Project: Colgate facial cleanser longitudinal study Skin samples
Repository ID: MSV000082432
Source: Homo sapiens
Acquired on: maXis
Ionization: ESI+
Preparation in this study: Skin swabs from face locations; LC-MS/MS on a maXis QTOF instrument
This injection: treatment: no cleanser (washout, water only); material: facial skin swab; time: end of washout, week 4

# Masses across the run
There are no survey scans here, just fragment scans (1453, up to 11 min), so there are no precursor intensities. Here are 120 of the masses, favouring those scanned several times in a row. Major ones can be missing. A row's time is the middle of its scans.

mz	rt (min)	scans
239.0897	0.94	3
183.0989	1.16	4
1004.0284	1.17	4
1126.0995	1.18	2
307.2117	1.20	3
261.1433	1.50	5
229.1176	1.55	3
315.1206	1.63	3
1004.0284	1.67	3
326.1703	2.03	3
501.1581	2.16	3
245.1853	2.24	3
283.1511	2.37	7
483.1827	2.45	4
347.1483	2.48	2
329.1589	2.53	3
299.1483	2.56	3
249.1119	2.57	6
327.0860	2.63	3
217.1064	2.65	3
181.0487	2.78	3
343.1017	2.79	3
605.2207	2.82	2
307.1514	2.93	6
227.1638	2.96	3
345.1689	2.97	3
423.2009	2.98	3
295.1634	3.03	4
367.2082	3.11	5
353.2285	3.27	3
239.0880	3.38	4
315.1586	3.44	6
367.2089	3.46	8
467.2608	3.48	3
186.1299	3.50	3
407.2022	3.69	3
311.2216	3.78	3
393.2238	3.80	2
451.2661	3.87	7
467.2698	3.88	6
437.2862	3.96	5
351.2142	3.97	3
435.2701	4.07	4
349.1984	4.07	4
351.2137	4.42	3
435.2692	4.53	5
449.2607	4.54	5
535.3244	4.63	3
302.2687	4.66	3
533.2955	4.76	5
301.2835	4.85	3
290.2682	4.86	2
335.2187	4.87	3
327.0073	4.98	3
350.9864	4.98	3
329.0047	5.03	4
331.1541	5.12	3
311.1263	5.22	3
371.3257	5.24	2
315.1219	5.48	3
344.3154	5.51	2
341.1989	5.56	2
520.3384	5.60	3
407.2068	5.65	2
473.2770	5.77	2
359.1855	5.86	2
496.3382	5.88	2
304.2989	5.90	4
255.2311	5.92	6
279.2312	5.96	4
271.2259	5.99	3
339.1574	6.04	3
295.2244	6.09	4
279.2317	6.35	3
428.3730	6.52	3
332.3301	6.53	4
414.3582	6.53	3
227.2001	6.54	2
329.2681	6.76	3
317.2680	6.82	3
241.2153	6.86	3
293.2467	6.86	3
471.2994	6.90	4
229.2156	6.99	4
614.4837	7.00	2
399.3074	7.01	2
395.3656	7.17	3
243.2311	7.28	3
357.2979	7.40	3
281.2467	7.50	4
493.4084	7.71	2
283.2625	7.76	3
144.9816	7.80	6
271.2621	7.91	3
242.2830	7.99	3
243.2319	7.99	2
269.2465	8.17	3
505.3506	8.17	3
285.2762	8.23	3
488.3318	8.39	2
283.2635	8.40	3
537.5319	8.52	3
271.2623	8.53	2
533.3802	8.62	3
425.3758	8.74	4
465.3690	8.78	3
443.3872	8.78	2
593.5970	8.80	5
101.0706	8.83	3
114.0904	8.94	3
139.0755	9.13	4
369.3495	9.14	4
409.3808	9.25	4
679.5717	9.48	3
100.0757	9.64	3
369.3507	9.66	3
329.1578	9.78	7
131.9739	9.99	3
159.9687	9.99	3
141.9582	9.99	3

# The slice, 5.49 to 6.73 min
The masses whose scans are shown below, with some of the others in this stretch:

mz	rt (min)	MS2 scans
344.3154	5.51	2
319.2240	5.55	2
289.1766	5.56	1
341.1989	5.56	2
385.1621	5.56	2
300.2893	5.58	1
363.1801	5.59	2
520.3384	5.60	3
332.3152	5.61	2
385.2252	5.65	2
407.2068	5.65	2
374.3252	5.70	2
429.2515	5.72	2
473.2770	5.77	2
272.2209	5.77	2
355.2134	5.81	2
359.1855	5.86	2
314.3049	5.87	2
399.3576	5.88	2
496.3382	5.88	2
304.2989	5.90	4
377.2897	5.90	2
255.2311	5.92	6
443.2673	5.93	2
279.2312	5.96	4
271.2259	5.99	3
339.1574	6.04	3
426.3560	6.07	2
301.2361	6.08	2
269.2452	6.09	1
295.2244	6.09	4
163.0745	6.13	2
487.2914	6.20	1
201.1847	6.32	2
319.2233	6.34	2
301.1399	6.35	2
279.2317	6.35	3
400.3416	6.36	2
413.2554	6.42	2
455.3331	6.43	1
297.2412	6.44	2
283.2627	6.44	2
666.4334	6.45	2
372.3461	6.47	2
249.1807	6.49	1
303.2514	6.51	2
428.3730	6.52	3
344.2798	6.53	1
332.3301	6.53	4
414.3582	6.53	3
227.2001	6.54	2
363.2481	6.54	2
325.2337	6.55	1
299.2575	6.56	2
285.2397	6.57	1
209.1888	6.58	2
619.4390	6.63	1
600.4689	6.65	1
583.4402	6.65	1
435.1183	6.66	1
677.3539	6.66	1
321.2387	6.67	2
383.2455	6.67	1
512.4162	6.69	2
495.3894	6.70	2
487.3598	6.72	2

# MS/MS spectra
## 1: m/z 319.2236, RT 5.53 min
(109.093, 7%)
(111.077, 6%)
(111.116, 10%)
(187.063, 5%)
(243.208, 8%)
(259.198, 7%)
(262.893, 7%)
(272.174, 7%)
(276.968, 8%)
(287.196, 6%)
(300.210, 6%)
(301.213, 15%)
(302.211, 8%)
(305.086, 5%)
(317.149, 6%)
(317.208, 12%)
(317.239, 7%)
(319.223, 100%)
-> Tentative composition C20H31O3+. A better scan would help confirm this.

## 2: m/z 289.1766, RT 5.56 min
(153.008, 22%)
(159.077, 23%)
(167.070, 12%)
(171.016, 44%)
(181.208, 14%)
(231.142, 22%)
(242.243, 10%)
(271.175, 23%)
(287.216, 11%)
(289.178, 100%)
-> Tentative composition C16H26NaO3+. Another ion of the same compound would help confirm this.

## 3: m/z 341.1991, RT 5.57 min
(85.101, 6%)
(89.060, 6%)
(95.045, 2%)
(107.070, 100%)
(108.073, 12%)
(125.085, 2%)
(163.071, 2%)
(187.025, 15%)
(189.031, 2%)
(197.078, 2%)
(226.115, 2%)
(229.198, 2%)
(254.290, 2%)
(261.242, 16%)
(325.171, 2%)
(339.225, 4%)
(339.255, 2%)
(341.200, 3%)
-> Tentative composition C15H33O6S+. Another ion of the same compound would help confirm this.
Peak assignments: 341.200: C15H33O6S+ (precursor) | 261.242: C15H33O3+ (loss of SO3) | 107.070: C4H11O3+ | 89.060: C4H9O2+ | 85.101: C6H13+

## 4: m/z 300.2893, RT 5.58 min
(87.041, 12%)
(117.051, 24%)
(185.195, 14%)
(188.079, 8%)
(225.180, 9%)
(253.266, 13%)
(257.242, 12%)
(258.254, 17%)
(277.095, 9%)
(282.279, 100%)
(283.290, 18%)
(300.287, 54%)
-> A weak lead: SPB 18:1;O2, C18H37NO2, [M+H]+.
Peak assignments: 300.287: C18H38NO2+ (precursor) | 282.279: C18H36NO+ (loss of H2O)

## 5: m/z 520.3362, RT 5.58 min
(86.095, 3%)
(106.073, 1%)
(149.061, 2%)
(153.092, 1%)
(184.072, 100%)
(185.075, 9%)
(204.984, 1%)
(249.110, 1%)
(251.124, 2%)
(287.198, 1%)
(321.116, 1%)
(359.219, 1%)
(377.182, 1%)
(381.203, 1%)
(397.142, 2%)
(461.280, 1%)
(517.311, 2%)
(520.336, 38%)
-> Ion C26H51NO7P+, likely [M+H]+ of C26H50NO7P; structure open. Likely class: Glycerophospholipids.
Peak assignments: 520.336: C26H51NO7P+ (precursor) | 184.072: C5H15NO4P+

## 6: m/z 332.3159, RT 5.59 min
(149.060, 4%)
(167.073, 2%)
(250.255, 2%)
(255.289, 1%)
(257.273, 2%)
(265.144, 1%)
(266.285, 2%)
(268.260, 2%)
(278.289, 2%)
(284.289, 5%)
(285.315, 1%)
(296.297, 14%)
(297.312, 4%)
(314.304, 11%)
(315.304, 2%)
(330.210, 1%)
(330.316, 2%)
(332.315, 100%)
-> Tentative composition C19H42NO3+.

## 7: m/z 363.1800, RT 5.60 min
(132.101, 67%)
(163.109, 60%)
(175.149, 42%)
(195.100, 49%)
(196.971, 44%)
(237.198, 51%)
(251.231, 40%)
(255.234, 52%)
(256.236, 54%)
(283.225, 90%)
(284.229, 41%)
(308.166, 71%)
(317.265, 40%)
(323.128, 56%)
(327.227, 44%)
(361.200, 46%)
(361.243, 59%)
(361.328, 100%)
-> Tentative composition C15H32NaO6S+. A better scan would help confirm this. Some main peaks are unassigned, so the spectrum may be mixed.

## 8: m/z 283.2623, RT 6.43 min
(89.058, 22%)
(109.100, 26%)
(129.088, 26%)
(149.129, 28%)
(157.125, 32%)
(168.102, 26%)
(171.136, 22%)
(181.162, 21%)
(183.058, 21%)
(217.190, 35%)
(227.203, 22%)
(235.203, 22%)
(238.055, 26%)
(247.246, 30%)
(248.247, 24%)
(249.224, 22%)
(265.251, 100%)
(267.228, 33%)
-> Ion formula C18H35O2+; adduct and structure open. May be an in-source fragment. Some main peaks are unassigned, so the spectrum may be mixed.

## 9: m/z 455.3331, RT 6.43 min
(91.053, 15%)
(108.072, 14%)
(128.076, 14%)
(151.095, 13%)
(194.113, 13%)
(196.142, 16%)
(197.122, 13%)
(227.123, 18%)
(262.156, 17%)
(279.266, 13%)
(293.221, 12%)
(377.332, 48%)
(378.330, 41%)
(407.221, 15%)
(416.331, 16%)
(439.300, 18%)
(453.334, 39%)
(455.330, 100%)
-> Tentative composition C24H48NaO6+. Another ion of the same compound would help confirm this.

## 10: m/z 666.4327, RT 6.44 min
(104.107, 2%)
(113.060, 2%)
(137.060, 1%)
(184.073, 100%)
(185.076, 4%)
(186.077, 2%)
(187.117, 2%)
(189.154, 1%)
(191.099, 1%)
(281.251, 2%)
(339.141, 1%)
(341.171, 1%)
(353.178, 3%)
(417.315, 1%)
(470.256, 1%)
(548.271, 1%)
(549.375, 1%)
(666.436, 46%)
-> Probably PC 25:1;O2, C33H64NO10P, as [M+H]+.
Peak assignments: 666.436: C33H65NO10P+ (precursor) | 184.073: C5H15NO4P+

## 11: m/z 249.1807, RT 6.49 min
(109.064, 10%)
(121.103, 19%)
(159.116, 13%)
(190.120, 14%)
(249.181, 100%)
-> Ion formula C14H26NaO2+; adduct and structure open. Another ion of the same compound would help confirm this.

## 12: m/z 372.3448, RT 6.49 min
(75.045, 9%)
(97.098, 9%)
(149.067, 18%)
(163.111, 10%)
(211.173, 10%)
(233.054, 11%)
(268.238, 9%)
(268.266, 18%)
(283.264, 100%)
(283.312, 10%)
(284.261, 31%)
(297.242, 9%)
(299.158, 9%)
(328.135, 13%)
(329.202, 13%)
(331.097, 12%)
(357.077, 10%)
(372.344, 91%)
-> Tentative composition C22H46NO3+. A better scan would help confirm this.

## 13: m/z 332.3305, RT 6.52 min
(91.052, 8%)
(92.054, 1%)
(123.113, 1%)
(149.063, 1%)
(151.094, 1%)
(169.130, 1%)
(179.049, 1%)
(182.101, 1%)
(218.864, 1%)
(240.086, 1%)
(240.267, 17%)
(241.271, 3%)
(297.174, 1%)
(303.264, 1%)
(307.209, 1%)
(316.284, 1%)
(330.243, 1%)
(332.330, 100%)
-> [M]+ of C23H42N: Benzyl-dimethyl-tetradecylammonium, CCCCCCCCCCCCCC[N+](C)(C)Cc1ccccc1, or an isomer much like it. Likely class: Benzene and substituted derivatives. A better scan would help confirm this.
Peak assignments: 332.330: C23H42N+ (precursor) | 240.267: C16H34N+ (loss of C7H8)
Structure candidates, most likely first: Benzyl-dimethyl-tetradecylammonium, CCCCCCCCCCCCCC[N+](C)(C)Cc1ccccc1 as [M]+: 39% | N-benzylhexadecan-1-amine, CCCCCCCCCCCCCCCCNCc1ccccc1 as [M+H]+: 4% | N-benzyl-14-methylpentadecan-1-amine, CC(C)CCCCCCCCCCCCCNCc1ccccc1 as [M+H]+: 3% | none of these: 54%

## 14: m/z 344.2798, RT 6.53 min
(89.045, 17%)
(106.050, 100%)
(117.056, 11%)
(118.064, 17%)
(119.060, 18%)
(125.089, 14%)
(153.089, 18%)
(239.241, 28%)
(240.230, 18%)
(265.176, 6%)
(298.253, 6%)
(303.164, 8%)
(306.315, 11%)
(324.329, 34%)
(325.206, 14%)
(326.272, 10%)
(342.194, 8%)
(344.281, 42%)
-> Tentative composition C19H38NO4+.

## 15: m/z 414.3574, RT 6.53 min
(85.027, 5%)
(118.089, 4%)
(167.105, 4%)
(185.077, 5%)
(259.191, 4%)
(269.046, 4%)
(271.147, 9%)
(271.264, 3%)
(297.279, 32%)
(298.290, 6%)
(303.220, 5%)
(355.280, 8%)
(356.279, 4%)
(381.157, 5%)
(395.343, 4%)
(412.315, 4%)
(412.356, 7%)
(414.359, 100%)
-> Tentative composition C24H48NO4+.

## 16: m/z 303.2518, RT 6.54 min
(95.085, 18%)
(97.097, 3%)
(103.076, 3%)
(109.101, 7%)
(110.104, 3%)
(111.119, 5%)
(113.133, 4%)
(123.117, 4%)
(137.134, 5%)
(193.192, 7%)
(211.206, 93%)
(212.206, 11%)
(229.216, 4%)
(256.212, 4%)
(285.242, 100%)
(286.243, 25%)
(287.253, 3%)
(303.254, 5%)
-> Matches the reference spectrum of MG 14:0: C17H34O4, ion [M+H]+. Branching and the place of the chain on the backbone are not determined. (monoacylglycerol).
Peak assignments: 303.254: C17H35O4+ (precursor) | 285.242: C17H33O3+ (loss of H2O) | 229.216: C14H29O2+ (loss of C3H6O2) | 211.206: C14H27O+ (loss of C3H8O3) | 123.117: C9H15+ | 113.133: C8H17+ (loss of C9H18O4) | 109.101: C8H13+ | 95.085: C7H11+

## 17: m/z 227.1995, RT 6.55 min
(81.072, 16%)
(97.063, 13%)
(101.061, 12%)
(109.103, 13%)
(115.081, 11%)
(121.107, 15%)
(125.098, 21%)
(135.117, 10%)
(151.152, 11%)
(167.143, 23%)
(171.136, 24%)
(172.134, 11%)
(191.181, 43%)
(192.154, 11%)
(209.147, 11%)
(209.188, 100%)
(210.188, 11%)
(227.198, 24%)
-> Ion C14H27O2+, likely [M+H]+ of C14H26O2; structure open.

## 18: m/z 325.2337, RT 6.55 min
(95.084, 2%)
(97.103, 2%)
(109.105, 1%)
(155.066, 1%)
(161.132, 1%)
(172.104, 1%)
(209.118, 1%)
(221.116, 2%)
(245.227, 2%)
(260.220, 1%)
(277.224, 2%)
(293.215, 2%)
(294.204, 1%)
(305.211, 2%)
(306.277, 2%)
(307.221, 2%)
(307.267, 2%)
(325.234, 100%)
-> Comes out with scan 16, and together they fit one molecule, C17H34O4, as [M+H]+ there and [M+Na]+ here. Without that clue: Ion formula C19H33O4+; adduct and structure open. A better scan would help confirm this.

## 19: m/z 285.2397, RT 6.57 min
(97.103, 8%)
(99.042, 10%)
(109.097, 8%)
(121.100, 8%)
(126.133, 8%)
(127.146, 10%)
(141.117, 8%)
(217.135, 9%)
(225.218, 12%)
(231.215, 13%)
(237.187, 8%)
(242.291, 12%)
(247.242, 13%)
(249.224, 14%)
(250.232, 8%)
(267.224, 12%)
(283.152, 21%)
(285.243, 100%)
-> Tentative composition C17H33O3+. A better scan would help confirm this.

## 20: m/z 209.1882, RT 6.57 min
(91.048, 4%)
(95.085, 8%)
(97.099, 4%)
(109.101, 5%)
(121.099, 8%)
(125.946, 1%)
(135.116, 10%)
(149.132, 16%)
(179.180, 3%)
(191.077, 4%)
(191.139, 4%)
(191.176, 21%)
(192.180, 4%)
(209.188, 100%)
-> Comes out with scan 17, and the two masses fit one molecule, C14H26O2, as [M+H]+ there and [M+H-H2O]+ here. So this ion is probably C14H25O+.

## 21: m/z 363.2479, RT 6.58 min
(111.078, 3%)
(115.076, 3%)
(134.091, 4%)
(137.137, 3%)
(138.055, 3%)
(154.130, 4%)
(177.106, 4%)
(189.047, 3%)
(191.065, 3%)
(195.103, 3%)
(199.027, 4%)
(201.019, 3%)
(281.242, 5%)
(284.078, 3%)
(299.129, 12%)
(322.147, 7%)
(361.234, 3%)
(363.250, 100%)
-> Tentative composition C20H36NaO4+. A better scan would help confirm this.

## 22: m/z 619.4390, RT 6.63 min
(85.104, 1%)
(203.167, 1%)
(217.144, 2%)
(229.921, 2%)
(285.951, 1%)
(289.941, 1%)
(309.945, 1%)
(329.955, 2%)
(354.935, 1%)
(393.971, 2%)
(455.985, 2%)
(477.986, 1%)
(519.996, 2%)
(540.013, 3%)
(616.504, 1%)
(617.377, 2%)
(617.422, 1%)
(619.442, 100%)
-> Tentative composition C31H64NaO10+. Another ion of the same compound would help confirm this.

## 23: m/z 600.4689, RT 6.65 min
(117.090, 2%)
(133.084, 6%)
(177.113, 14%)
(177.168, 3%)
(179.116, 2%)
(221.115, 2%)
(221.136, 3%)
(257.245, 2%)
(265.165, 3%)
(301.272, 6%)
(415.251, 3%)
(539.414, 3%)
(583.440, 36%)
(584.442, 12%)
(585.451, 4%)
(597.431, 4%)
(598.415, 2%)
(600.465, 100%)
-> Tentatively Polidocanol, CCCCCCCCCCCCOCCOCCOCCOCCOCCOCCOCCOCCOCCO or a related isomer (C30H62O10, [M+NH4]+).
Peak assignments: 600.465: C30H66NO10+ (precursor) | 583.440: C30H63O10+ (loss of NH3) | 539.414: C28H59O9+ (loss of C2H7NO) | 415.251: C18H39O10+ (loss of C12H27N) | 301.272: C18H37O3+ | 265.165: C12H25O6+ | 257.245: C16H33O2+ | 221.115: C13H17O3+ | 177.113: C8H17O4+ | 117.090: C6H13O2+

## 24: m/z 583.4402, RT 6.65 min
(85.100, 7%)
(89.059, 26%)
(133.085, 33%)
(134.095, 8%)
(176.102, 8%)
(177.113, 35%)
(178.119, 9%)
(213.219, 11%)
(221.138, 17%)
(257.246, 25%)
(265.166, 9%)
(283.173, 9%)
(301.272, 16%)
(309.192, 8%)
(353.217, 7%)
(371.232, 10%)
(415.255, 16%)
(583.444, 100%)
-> Elutes with scan 23, and together they fit one molecule, C30H62O10, as [M+NH4]+ there and [M+H]+ here. Tentatively Polidocanol, CCCCCCCCCCCCOCCOCCOCCOCCOCCOCCOCCOCCOCCO or a related isomer (C30H62O10, [M+H]+). Likely class: Organooxygen compounds.
Peak assignments: 583.444: C30H63O10+ (precursor) | 415.255: C18H39O10+ (loss of C12H24) | 353.217: C16H33O8+ | 309.192: C14H29O7+ | 301.272: C18H37O3+ | 283.173: C12H27O7+ | 257.246: C16H33O2+ | 221.138: C10H21O5+ | 177.113: C8H17O4+ | 133.085: C6H13O3+ | 89.059: C4H9O2+ | 85.100: C6H13+

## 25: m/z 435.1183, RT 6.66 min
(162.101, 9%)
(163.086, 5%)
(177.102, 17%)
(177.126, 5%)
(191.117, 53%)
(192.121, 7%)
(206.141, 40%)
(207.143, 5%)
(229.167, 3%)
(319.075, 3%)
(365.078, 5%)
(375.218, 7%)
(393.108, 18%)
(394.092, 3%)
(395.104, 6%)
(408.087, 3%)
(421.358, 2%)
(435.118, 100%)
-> [M+H]+ of C18H19ClN6O5, probably CCN(CC)c1ccc(N=Nc2c(Cl)cc([N+](=O)[O-])cc2[N+](=O)[O-])c(NC(C)=O)c1. Likely class: Benzene and substituted derivatives.
Peak assignments: 435.118: C18H20ClN6O5+ (precursor) | 394.092: C16H17ClN5O5+ (loss of C2H3N) | 393.108: C16H18ClN6O4+ (loss of C2H2O) | 365.078: C14H14ClN6O4+ (loss of C4H6O) | 319.075: C12H11N6O5+ (loss of C6H9Cl) | 191.117: C11H15N2O+ | 177.126: C12H17O+ | 177.102: C10H13N2O+ | 163.086: C9H11N2O+
Structure candidates for C18H19ClN6O5 [M+H]+, most likely first: CCN(CC)c1ccc(N=Nc2c(Cl)cc([N+](=O)[O-])cc2[N+](=O)[O-])c(NC(C)=O)c1: 73% | none of these: 27%

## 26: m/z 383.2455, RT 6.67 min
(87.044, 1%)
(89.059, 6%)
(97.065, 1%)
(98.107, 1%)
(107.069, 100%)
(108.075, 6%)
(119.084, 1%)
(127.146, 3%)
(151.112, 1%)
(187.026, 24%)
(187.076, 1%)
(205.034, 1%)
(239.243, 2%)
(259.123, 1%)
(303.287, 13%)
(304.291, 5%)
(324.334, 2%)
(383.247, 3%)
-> [M+H]+ of C18H38O6S; probably 2-(2-tetradecoxyethoxy)ethyl hydrogen sulfate, CCCCCCCCCCCCCCOCCOCCOS(=O)(=O)O or a near isomer. Likely class: Organic sulfuric acids and derivatives.
Peak assignments: 383.247: C18H39O6S+ (precursor) | 303.287: C18H39O3+ (loss of SO3) | 187.026: C4H11O6S+ (loss of C14H28) | 107.069: C4H11O3+ | 89.059: C4H9O2+

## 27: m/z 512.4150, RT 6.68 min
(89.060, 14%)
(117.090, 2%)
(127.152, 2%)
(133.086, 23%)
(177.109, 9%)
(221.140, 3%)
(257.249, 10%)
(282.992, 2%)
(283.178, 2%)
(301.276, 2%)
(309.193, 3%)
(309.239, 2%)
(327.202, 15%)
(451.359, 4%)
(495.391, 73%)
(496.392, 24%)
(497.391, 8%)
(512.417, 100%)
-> Tentatively Dodecylheptaglycol, CCCCCCCCCCCCOCCOCCOCCOCCOCCOCCOCCO or a related isomer (C26H54O8, [M+NH4]+). Likely class: Organooxygen compounds.
Peak assignments: 512.417: C26H58NO8+ (precursor) | 495.391: C26H55O8+ (loss of NH3) | 451.359: C24H51O7+ (loss of C2H7NO) | 327.202: C14H31O8+ (loss of C12H27N) | 133.086: C6H13O3+ | 89.060: C4H9O2+

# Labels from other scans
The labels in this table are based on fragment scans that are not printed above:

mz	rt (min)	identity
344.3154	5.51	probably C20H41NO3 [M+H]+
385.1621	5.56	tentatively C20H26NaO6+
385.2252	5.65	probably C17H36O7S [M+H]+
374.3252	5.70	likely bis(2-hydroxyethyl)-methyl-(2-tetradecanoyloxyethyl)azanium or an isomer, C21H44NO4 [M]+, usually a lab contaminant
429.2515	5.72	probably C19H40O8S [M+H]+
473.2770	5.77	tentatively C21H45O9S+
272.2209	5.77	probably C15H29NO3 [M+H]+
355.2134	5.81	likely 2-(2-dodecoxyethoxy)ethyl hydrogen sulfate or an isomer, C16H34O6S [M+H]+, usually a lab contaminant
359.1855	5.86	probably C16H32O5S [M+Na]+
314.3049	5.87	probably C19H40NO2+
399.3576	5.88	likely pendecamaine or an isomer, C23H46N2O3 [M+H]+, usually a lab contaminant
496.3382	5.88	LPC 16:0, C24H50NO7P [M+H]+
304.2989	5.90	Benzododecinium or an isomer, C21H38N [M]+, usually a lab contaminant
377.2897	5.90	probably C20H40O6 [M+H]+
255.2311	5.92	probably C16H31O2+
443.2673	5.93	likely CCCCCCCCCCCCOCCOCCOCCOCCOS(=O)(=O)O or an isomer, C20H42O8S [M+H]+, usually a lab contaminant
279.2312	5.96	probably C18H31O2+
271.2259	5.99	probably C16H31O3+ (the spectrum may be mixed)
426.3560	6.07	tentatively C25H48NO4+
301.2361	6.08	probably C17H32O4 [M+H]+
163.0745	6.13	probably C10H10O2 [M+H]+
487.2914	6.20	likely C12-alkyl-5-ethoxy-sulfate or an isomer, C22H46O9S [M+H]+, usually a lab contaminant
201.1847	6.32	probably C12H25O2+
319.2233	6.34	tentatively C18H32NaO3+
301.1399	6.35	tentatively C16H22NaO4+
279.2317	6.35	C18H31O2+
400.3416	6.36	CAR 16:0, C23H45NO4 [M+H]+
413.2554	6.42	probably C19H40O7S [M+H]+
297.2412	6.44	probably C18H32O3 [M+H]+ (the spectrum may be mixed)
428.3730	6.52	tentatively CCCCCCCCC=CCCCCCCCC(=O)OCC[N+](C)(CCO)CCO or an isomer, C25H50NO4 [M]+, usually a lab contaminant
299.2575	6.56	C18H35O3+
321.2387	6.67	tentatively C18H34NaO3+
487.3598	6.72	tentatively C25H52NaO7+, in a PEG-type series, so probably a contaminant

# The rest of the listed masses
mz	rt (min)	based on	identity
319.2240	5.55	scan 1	tentatively C20H31O3+
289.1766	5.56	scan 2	tentatively C16H26NaO3+
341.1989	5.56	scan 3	tentatively C15H33O6S+
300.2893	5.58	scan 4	tentatively SPB 18:1;O2, C18H37NO2 [M+H]+
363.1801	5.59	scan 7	tentatively C15H32NaO6S+ (the spectrum may be mixed)
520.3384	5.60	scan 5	probably C26H50NO7P [M+H]+
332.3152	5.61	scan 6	tentatively C19H42NO3+
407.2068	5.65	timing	probably [M+Na]+ of the molecule that gives 385.2252 (C17H36O7S)
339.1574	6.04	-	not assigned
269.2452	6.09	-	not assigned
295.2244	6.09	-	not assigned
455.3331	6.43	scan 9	tentatively C24H48NaO6+
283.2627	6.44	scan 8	probably C18H35O2+ (the spectrum may be mixed)
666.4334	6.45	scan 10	likely PC 25:1;O2, C33H64NO10P [M+H]+
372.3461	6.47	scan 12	tentatively C22H46NO3+
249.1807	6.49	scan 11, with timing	probably [M+Na]+ of the molecule that gives 227.2001 (C14H26O2)
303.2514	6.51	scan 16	putatively MG 14:0, C17H34O4 [M+H]+
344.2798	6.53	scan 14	tentatively C19H38NO4+
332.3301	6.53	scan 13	likely Benzyl-dimethyl-tetradecylammonium or an isomer, C23H42N [M]+, usually a lab contaminant
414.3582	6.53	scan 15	tentatively C24H48NO4+
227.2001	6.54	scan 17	probably C14H26O2 [M+H]+
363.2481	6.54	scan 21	tentatively C20H36NaO4+
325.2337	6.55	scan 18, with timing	probably C19H33O4+, though it may just be [M+Na]+ of the molecule that gives 303.2514 (putatively MG 14:0)
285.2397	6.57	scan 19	tentatively C17H33O3+
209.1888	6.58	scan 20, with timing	probably [M+H-H2O]+ of the molecule that gives 227.2001 (C14H26O2)
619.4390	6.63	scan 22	tentatively C31H64NaO10+
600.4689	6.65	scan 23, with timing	probably [M+NH4]+ of the molecule that gives 583.4402 (tentatively Polidocanol or an isomer), usually a lab contaminant
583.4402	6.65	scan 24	tentatively Polidocanol or an isomer, C30H62O10 [M+H]+, usually a lab contaminant
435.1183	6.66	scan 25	likely CCN(CC)c1ccc(N=Nc2c(Cl)cc([N+](=O)[O-])cc2[N+](=O)[O-])c(NC(C)=O)c1, C18H19ClN6O5 [M+H]+, usually a lab contaminant
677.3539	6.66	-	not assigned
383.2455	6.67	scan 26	likely 2-(2-tetradecoxyethoxy)ethyl hydrogen sulfate or an isomer, C18H38O6S [M+H]+, usually a lab contaminant
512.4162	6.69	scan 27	tentatively Dodecylheptaglycol or an isomer, C26H54O8 [M+NH4]+, usually a lab contaminant
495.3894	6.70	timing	probably [M+H]+ of the molecule that gives 512.4162 (tentatively Dodecylheptaglycol or an isomer), usually a lab contaminant

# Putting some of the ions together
- At 5.65 min, 2 masses probably come from one molecule, C17H36O7S: 385.2252 [M+H]+ and 407.2068 [M+Na]+.
- At 6.54 min, 3 masses probably come from one molecule, C14H26O2: 227.2001 [M+H]+, 249.1807 [M+Na]+ and 209.1888 [M+H-H2O]+.
- At 6.65 min, 2 masses probably come from one molecule, tentatively Polidocanol or an isomer (C30H62O10), usually a lab contaminant: 583.4402 [M+H]+ and 600.4689 [M+NH4]+.
- At 6.69 min, 2 masses probably come from one molecule, tentatively Dodecylheptaglycol or an isomer (C26H54O8), usually a lab contaminant: 512.4162 [M+NH4]+ and 495.3894 [M+H]+.